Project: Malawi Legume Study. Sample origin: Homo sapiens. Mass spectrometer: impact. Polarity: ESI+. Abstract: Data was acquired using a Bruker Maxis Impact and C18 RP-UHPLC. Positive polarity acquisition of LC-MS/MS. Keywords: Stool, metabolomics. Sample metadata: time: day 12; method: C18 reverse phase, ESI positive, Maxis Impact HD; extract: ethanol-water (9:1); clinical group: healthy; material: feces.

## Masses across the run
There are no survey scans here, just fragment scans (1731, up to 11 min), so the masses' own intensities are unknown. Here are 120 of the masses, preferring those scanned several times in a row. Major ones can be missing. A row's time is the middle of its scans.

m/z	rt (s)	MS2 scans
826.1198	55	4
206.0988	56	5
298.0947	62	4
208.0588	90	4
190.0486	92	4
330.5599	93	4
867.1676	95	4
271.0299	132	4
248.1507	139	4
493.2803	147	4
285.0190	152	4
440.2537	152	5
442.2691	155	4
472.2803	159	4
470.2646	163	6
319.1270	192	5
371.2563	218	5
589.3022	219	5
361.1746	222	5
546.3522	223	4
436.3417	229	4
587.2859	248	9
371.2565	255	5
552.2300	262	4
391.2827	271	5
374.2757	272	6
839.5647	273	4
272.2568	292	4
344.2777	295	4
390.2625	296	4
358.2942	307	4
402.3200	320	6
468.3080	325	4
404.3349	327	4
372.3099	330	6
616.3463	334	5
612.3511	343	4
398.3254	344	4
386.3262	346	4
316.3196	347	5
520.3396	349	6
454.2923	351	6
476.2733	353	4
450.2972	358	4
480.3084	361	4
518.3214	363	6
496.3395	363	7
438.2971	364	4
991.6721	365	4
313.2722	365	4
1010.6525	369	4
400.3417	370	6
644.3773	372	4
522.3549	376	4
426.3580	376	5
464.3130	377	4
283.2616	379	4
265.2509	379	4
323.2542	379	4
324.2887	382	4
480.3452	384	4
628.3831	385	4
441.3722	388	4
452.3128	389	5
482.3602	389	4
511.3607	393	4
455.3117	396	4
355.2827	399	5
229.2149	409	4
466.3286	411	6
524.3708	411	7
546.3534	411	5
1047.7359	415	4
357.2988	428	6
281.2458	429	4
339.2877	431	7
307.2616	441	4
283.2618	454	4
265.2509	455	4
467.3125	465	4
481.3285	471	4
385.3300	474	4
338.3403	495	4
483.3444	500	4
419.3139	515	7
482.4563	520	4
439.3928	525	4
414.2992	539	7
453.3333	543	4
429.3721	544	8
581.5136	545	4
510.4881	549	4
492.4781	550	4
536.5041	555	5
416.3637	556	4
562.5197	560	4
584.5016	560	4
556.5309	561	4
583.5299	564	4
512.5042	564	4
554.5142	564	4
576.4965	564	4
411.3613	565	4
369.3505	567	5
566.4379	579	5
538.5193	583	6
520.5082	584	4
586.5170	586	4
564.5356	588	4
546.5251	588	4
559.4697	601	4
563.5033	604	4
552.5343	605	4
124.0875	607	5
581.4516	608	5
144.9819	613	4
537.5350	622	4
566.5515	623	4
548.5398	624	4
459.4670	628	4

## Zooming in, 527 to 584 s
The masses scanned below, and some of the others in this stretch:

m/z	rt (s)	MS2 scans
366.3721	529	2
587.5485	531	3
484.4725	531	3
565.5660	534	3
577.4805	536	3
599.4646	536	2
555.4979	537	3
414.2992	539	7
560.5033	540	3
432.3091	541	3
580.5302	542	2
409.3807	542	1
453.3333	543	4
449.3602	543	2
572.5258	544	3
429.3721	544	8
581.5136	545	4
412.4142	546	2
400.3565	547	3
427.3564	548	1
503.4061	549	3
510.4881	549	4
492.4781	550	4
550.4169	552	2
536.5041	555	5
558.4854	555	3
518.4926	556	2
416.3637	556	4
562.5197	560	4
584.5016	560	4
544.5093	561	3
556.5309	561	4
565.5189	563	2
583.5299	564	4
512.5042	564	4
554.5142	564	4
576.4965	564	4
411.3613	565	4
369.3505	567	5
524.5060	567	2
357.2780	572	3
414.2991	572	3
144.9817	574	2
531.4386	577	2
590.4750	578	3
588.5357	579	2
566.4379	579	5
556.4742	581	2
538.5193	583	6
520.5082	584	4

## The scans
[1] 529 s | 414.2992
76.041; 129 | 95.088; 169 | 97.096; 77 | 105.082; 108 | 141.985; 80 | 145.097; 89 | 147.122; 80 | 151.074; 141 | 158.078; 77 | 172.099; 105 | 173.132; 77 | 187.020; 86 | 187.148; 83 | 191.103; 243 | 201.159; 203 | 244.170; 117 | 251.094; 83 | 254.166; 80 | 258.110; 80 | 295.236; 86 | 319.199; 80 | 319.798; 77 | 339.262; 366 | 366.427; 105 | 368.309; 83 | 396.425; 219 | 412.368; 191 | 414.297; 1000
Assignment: Ion formula probably C26H40NO3+. This scan alone may not settle the call.

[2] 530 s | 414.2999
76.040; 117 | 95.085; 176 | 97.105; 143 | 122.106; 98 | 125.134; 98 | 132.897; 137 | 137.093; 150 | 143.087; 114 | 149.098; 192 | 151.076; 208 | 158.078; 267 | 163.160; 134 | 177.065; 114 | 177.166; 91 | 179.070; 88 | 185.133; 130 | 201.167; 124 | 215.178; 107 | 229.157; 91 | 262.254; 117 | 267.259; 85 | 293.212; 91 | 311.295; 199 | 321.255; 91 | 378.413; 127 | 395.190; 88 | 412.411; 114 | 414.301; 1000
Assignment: Ion formula probably C26H40NO3+. This scan alone may not settle the call.

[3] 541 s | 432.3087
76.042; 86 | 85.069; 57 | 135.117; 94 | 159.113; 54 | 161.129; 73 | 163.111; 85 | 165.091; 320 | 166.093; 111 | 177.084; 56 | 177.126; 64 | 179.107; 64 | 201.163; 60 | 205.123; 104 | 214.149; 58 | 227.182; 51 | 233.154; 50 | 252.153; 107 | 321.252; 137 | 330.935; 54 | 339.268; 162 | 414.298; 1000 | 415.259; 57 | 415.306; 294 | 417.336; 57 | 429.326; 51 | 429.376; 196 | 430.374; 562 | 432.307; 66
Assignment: Fragments: 414.298 C26H40NO3+, 339.268 C24H35O+, 165.091 C10H13O2+. The ion is C26H42NO4+. (p = 1.00)

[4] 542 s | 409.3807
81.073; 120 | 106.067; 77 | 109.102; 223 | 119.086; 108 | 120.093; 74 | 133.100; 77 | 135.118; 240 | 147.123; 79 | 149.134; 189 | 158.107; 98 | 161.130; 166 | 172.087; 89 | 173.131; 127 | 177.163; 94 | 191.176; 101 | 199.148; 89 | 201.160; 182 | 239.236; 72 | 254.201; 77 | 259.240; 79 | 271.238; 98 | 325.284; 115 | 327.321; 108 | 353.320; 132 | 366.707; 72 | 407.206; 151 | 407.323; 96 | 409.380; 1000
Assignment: Losses from the precursor: C4H8 to 353.320. Peaks explained: 135.118 C10H15+, 109.102 C8H13+. Ion formula probably C30H49+.

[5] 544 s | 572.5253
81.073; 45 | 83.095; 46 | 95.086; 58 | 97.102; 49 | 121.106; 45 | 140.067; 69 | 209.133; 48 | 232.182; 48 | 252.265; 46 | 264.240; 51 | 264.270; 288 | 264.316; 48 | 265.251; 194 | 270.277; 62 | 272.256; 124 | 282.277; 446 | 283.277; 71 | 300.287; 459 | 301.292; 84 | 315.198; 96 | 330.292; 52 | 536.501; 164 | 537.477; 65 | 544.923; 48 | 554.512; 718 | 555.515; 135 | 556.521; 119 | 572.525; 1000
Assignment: Assigned ions: 554.512 C34H68NO4+, 536.501 C34H66NO3+, 300.287 C18H38NO2+, 282.277 C18H36NO+, 265.251 C18H33O+, 264.270 C18H34N+. C34H70NO5+; most likely C34H69NO5 as [M+H]+. No structure assigned. (p = 0.94)

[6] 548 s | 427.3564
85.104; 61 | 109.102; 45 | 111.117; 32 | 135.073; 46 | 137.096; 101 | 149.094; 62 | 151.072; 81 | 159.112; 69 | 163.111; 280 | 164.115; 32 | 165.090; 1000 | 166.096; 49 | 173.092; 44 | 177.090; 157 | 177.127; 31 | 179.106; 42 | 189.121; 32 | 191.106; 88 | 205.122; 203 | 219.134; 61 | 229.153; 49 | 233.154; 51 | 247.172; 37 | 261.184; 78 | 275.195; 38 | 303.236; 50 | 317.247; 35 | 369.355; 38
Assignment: Assigned ions: 205.122 C13H17O2+, 165.090 C10H13O2+, 163.111 C11H15O+. C29H47O2+; most likely C29H46O2 as [M+H]+. No structure assigned. (p = 0.79). Likely class: Prenol lipids.
Candidates for C29H46O2 [M+H]+, with the chance of each:
- CC(C)=CCCC(C)=CCCC(C)CCCC1(C)CCc2c(C)c(O)c(C)c(C)c2O1 (14%)
- none of these (86%)

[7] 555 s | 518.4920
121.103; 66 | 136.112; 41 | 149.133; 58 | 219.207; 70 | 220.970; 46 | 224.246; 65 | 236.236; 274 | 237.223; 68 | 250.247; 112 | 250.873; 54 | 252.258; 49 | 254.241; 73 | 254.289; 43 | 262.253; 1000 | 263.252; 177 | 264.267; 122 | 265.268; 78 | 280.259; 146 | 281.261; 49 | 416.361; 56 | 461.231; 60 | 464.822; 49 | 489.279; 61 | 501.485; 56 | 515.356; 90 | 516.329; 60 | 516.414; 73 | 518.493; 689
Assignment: Fragments: 264.267 C18H34N+, 262.253 C18H32N+, 237.223 C16H29O+, 236.236 C16H30N+, 149.133 C11H17+, 136.112 C9H14N+. The ion is C34H64NO2+. (p = 0.92)

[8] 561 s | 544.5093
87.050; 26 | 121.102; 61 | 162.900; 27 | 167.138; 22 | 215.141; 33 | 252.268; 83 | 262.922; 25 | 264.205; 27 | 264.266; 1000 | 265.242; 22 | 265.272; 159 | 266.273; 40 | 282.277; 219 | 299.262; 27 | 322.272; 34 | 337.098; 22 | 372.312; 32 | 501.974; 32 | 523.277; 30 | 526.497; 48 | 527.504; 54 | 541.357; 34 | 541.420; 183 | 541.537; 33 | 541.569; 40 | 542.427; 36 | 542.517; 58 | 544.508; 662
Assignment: Tentatively the lipid Cer 36:3;O2 (C36H67NO3, [M+H-H2O]+). This scan alone may not settle the call. (p = 0.69)

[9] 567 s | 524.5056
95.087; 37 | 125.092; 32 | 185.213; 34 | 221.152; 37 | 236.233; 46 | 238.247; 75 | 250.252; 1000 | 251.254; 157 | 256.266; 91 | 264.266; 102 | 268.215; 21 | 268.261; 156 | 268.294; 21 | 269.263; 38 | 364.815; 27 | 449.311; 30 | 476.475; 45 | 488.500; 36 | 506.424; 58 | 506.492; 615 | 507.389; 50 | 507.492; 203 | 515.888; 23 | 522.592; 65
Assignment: Peaks explained: 506.492 C33H64NO2+, 264.266 C18H34N+, 250.252 C17H32N+. C33H66NO3+; most likely C33H65NO3 as [M+H]+. No structure assigned. (p = 0.96) Likely class: Sphingolipids.

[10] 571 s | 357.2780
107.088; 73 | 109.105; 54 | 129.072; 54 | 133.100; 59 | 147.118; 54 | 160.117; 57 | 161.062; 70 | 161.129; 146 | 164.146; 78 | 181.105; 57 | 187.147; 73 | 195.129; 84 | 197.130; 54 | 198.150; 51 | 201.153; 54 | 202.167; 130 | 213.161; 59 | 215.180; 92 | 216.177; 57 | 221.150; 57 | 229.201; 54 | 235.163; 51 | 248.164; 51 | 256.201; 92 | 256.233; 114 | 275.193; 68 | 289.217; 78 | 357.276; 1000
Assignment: Losses from the precursor: C5H8 to 289.217. Ion formula probably C24H37O2+. This scan alone may not settle the call.

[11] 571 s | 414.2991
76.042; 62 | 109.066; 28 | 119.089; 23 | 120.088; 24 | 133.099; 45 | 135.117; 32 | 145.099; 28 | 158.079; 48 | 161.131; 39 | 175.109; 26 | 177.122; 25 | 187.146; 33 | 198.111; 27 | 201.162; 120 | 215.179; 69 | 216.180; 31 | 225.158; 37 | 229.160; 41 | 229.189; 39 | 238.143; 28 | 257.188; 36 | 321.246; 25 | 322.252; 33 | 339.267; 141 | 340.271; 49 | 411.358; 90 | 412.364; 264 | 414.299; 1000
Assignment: Losses from the precursor: C2H5NO2 to 339.267. Assigned ions: 339.267 C24H35O+, 257.188 C18H25O+, 229.160 C16H21O+, 215.179 C16H23+, 201.162 C15H21+, 161.131 C12H17+. The ion is C26H40NO3+.

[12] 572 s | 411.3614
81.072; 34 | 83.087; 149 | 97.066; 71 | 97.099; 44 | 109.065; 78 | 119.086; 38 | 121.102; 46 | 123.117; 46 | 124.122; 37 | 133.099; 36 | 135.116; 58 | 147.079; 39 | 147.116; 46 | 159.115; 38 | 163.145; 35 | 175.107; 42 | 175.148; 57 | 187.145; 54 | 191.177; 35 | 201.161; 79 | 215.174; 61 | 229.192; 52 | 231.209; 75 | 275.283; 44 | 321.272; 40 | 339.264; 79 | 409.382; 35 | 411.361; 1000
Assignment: Peaks explained: 231.209 C17H27+, 175.148 C13H19+, 135.116 C10H15+, 109.065 C7H9O+. Ion formula probably C29H47O+.

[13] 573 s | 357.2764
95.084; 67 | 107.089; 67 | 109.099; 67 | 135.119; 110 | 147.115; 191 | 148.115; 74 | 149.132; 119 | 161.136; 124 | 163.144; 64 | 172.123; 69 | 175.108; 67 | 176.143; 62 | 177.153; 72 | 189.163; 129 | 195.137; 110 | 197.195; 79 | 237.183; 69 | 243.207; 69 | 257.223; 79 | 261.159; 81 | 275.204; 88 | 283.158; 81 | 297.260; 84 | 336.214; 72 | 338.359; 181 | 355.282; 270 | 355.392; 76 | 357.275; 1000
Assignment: Ion formula probably C24H37O2+. This scan alone may not settle the call.

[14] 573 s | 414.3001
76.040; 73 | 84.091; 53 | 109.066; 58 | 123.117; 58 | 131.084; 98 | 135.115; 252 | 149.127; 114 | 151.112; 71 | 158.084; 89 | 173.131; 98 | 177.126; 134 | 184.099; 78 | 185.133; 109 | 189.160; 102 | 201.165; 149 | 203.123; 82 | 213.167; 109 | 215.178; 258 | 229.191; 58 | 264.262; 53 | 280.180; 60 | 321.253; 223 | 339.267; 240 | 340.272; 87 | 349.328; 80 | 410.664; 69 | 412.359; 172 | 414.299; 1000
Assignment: Losses from the precursor: C2H5NO2 to 339.267. Assigned product ions: 339.267 C24H35O+, 215.178 C16H23+, 177.126 C12H17O+. Ion formula probably C26H40NO3+.

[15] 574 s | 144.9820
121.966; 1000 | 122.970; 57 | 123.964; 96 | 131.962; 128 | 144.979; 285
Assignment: Ion formula probably C5H2N2NaS+. This scan alone may not settle the call. Some main peaks are unassigned, so the spectrum may be mixed.

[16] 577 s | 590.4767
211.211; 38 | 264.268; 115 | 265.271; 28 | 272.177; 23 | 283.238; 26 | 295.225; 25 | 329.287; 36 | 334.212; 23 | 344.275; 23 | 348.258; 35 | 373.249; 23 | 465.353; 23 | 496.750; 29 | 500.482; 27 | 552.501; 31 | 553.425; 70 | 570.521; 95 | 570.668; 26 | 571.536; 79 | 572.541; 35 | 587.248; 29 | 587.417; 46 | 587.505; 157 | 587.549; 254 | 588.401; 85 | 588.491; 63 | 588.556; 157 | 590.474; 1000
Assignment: Ion formula probably C36H64NO5+. This scan alone may not settle the call.

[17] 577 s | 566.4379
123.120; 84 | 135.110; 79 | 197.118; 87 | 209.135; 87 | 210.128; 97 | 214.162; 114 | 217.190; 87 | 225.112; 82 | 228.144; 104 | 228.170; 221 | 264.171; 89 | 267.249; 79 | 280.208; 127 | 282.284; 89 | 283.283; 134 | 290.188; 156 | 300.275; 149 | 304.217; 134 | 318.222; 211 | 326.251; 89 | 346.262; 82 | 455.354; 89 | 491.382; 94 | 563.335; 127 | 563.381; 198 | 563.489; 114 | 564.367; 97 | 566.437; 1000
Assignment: Ion formula probably C33H60NO6+. This scan alone may not settle the call.

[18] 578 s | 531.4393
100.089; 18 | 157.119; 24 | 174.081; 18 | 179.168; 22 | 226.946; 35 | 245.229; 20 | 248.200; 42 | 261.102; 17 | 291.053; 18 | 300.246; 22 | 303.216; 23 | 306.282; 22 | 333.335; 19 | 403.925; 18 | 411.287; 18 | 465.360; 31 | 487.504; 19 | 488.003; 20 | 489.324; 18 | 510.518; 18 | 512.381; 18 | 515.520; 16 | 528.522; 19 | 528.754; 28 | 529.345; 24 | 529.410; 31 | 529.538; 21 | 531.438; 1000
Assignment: Ion formula probably C32H60NaO4+. Another ion of the same compound would help confirm this.

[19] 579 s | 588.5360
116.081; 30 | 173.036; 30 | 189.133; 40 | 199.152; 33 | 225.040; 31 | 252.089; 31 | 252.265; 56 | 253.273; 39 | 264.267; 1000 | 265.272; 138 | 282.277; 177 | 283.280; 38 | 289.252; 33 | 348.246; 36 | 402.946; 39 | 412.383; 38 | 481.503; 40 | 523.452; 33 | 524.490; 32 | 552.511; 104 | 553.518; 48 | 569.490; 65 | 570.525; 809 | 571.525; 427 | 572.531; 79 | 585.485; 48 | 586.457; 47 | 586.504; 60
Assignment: Losses from the precursor: H2O to 570.525. The ion is C38H70NO3+. This scan alone may not settle the call. (p = 0.90)

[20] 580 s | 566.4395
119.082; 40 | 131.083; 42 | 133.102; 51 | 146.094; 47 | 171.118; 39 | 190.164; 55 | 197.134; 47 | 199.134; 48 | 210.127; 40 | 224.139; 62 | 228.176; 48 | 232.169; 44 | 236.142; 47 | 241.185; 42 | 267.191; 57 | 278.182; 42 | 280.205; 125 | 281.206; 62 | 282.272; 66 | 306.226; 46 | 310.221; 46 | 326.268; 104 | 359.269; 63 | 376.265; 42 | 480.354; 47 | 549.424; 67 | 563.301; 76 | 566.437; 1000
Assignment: Assigned product ions: 326.268 C19H36NO3+, 280.205 C20H26N+, 133.102 C10H13+. Ion formula probably C33H60NO6+.

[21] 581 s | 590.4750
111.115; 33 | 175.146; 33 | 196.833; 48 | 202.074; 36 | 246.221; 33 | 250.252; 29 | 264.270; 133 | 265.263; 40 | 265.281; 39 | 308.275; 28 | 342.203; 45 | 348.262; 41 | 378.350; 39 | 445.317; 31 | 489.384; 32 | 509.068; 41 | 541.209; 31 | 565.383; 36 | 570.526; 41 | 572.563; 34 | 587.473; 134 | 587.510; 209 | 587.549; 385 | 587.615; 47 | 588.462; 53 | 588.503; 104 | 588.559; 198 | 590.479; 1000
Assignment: Ion formula probably C36H64NO5+. This scan alone may not settle the call.

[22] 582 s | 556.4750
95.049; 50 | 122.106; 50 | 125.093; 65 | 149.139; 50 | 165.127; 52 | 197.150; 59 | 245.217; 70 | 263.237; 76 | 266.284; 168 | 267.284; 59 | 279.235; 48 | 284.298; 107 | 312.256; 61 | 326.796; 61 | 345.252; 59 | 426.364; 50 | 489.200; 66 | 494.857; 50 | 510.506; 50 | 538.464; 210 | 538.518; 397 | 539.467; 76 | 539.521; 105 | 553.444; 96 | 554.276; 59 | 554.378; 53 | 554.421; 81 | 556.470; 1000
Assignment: Losses from the precursor: H2O to 538.464. Fragments with one fitting formula: 149.139 C5H17N4O+.

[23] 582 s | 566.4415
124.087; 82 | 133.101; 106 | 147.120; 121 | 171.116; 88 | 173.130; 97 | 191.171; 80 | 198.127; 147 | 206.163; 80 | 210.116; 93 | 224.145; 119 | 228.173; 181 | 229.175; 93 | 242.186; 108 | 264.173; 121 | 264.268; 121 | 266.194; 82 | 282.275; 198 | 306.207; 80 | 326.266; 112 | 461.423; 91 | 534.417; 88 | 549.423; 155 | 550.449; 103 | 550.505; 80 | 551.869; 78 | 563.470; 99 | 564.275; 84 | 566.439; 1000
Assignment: Losses from the precursor: CH4O to 534.417. Ion formula probably C33H60NO6+. This scan alone may not settle the call.

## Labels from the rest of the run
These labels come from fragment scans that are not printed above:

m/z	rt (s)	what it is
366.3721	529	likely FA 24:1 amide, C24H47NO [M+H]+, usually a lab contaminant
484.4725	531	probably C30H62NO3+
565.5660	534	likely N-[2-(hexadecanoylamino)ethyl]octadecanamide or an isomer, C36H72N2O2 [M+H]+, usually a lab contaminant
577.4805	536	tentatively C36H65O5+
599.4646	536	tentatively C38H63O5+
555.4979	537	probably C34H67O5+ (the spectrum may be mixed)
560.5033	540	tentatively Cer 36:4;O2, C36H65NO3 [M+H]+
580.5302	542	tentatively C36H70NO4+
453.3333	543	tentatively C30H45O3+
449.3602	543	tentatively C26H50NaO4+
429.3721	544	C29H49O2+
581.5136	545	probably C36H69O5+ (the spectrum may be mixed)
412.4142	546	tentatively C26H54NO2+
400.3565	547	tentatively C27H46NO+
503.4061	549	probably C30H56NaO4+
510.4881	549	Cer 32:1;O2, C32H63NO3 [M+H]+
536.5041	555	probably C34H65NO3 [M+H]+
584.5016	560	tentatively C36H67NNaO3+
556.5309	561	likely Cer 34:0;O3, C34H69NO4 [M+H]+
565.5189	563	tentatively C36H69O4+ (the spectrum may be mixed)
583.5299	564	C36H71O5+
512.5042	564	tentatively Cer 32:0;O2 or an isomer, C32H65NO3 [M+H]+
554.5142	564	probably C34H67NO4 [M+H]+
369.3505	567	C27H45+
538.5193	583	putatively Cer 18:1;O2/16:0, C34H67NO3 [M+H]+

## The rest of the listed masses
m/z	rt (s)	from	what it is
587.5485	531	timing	probably [M+Na]+ of the molecule that gives 565.5660 (likely N-[2-(hexadecanoylamino)ethyl]octadecanamide or an isomer), usually a lab contaminant
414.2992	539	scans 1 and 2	tentatively C26H40NO3+
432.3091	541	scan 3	C26H42NO4+
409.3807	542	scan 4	tentatively C30H49+
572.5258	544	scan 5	probably C34H69NO5 [M+H]+
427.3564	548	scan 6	probably C29H46O2 [M+H]+
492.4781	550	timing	probably [M+H-H2O]+ of the molecule that gives 510.4881 (Cer 32:1;O2)
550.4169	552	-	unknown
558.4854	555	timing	probably [M+Na]+ of the molecule that gives 536.5041 (C34H65NO3)
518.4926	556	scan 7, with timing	probably [M+H-H2O]+ of the molecule that gives 536.5041 (C34H65NO3)
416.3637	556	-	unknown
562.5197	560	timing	probably [M+H]+ of the molecule that gives 544.5093 (tentatively Cer 36:3;O2)
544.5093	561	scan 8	tentatively Cer 36:3;O2, C36H67NO3 [M+H-H2O]+
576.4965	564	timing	probably [M+Na]+ of the molecule that gives 554.5142 (C34H67NO4)
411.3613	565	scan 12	tentatively C29H47O+
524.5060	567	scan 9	probably C33H65NO3 [M+H]+
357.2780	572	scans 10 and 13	tentatively C24H37O2+
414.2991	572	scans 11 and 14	probably C26H40NO3+
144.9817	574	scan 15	tentatively C5H2N2NaS+ (the spectrum may be mixed)
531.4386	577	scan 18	tentatively C32H60NaO4+
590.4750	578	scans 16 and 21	tentatively C36H64NO5+
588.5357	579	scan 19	probably C38H70NO3+
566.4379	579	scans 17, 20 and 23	tentatively C33H60NO6+
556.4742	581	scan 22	unknown
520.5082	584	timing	probably [M+H-H2O]+ of the molecule that gives 538.5193 (putatively Cer 18:1;O2/16:0)

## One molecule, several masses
- At 534 s, 2 masses probably come from one molecule, likely N-[2-(hexadecanoylamino)ethyl]octadecanamide or an isomer (C36H72N2O2), usually a lab contaminant: 565.5660 [M+H]+ and 587.5485 [M+Na]+.
- At 549 s, 2 masses probably come from one molecule, Cer 32:1;O2 (C32H63NO3): 510.4881 [M+H]+ and 492.4781 [M+H-H2O]+.
- At 555 s, 3 masses probably come from one molecule, C34H65NO3: 536.5041 [M+H]+, 558.4854 [M+Na]+ and 518.4926 [M+H-H2O]+.
- At 561 s, 2 masses probably come from one molecule, tentatively Cer 36:3;O2 (C36H67NO3): 544.5093 [M+H-H2O]+ and 562.5197 [M+H]+.
- At 564 s, 2 masses probably come from one molecule, C34H67NO4: 554.5142 [M+H]+ and 576.4965 [M+Na]+.
- At 583 s, 2 masses probably come from one molecule, putatively Cer 18:1;O2/16:0 (C34H67NO3): 538.5193 [M+H]+ and 520.5082 [M+H-H2O]+.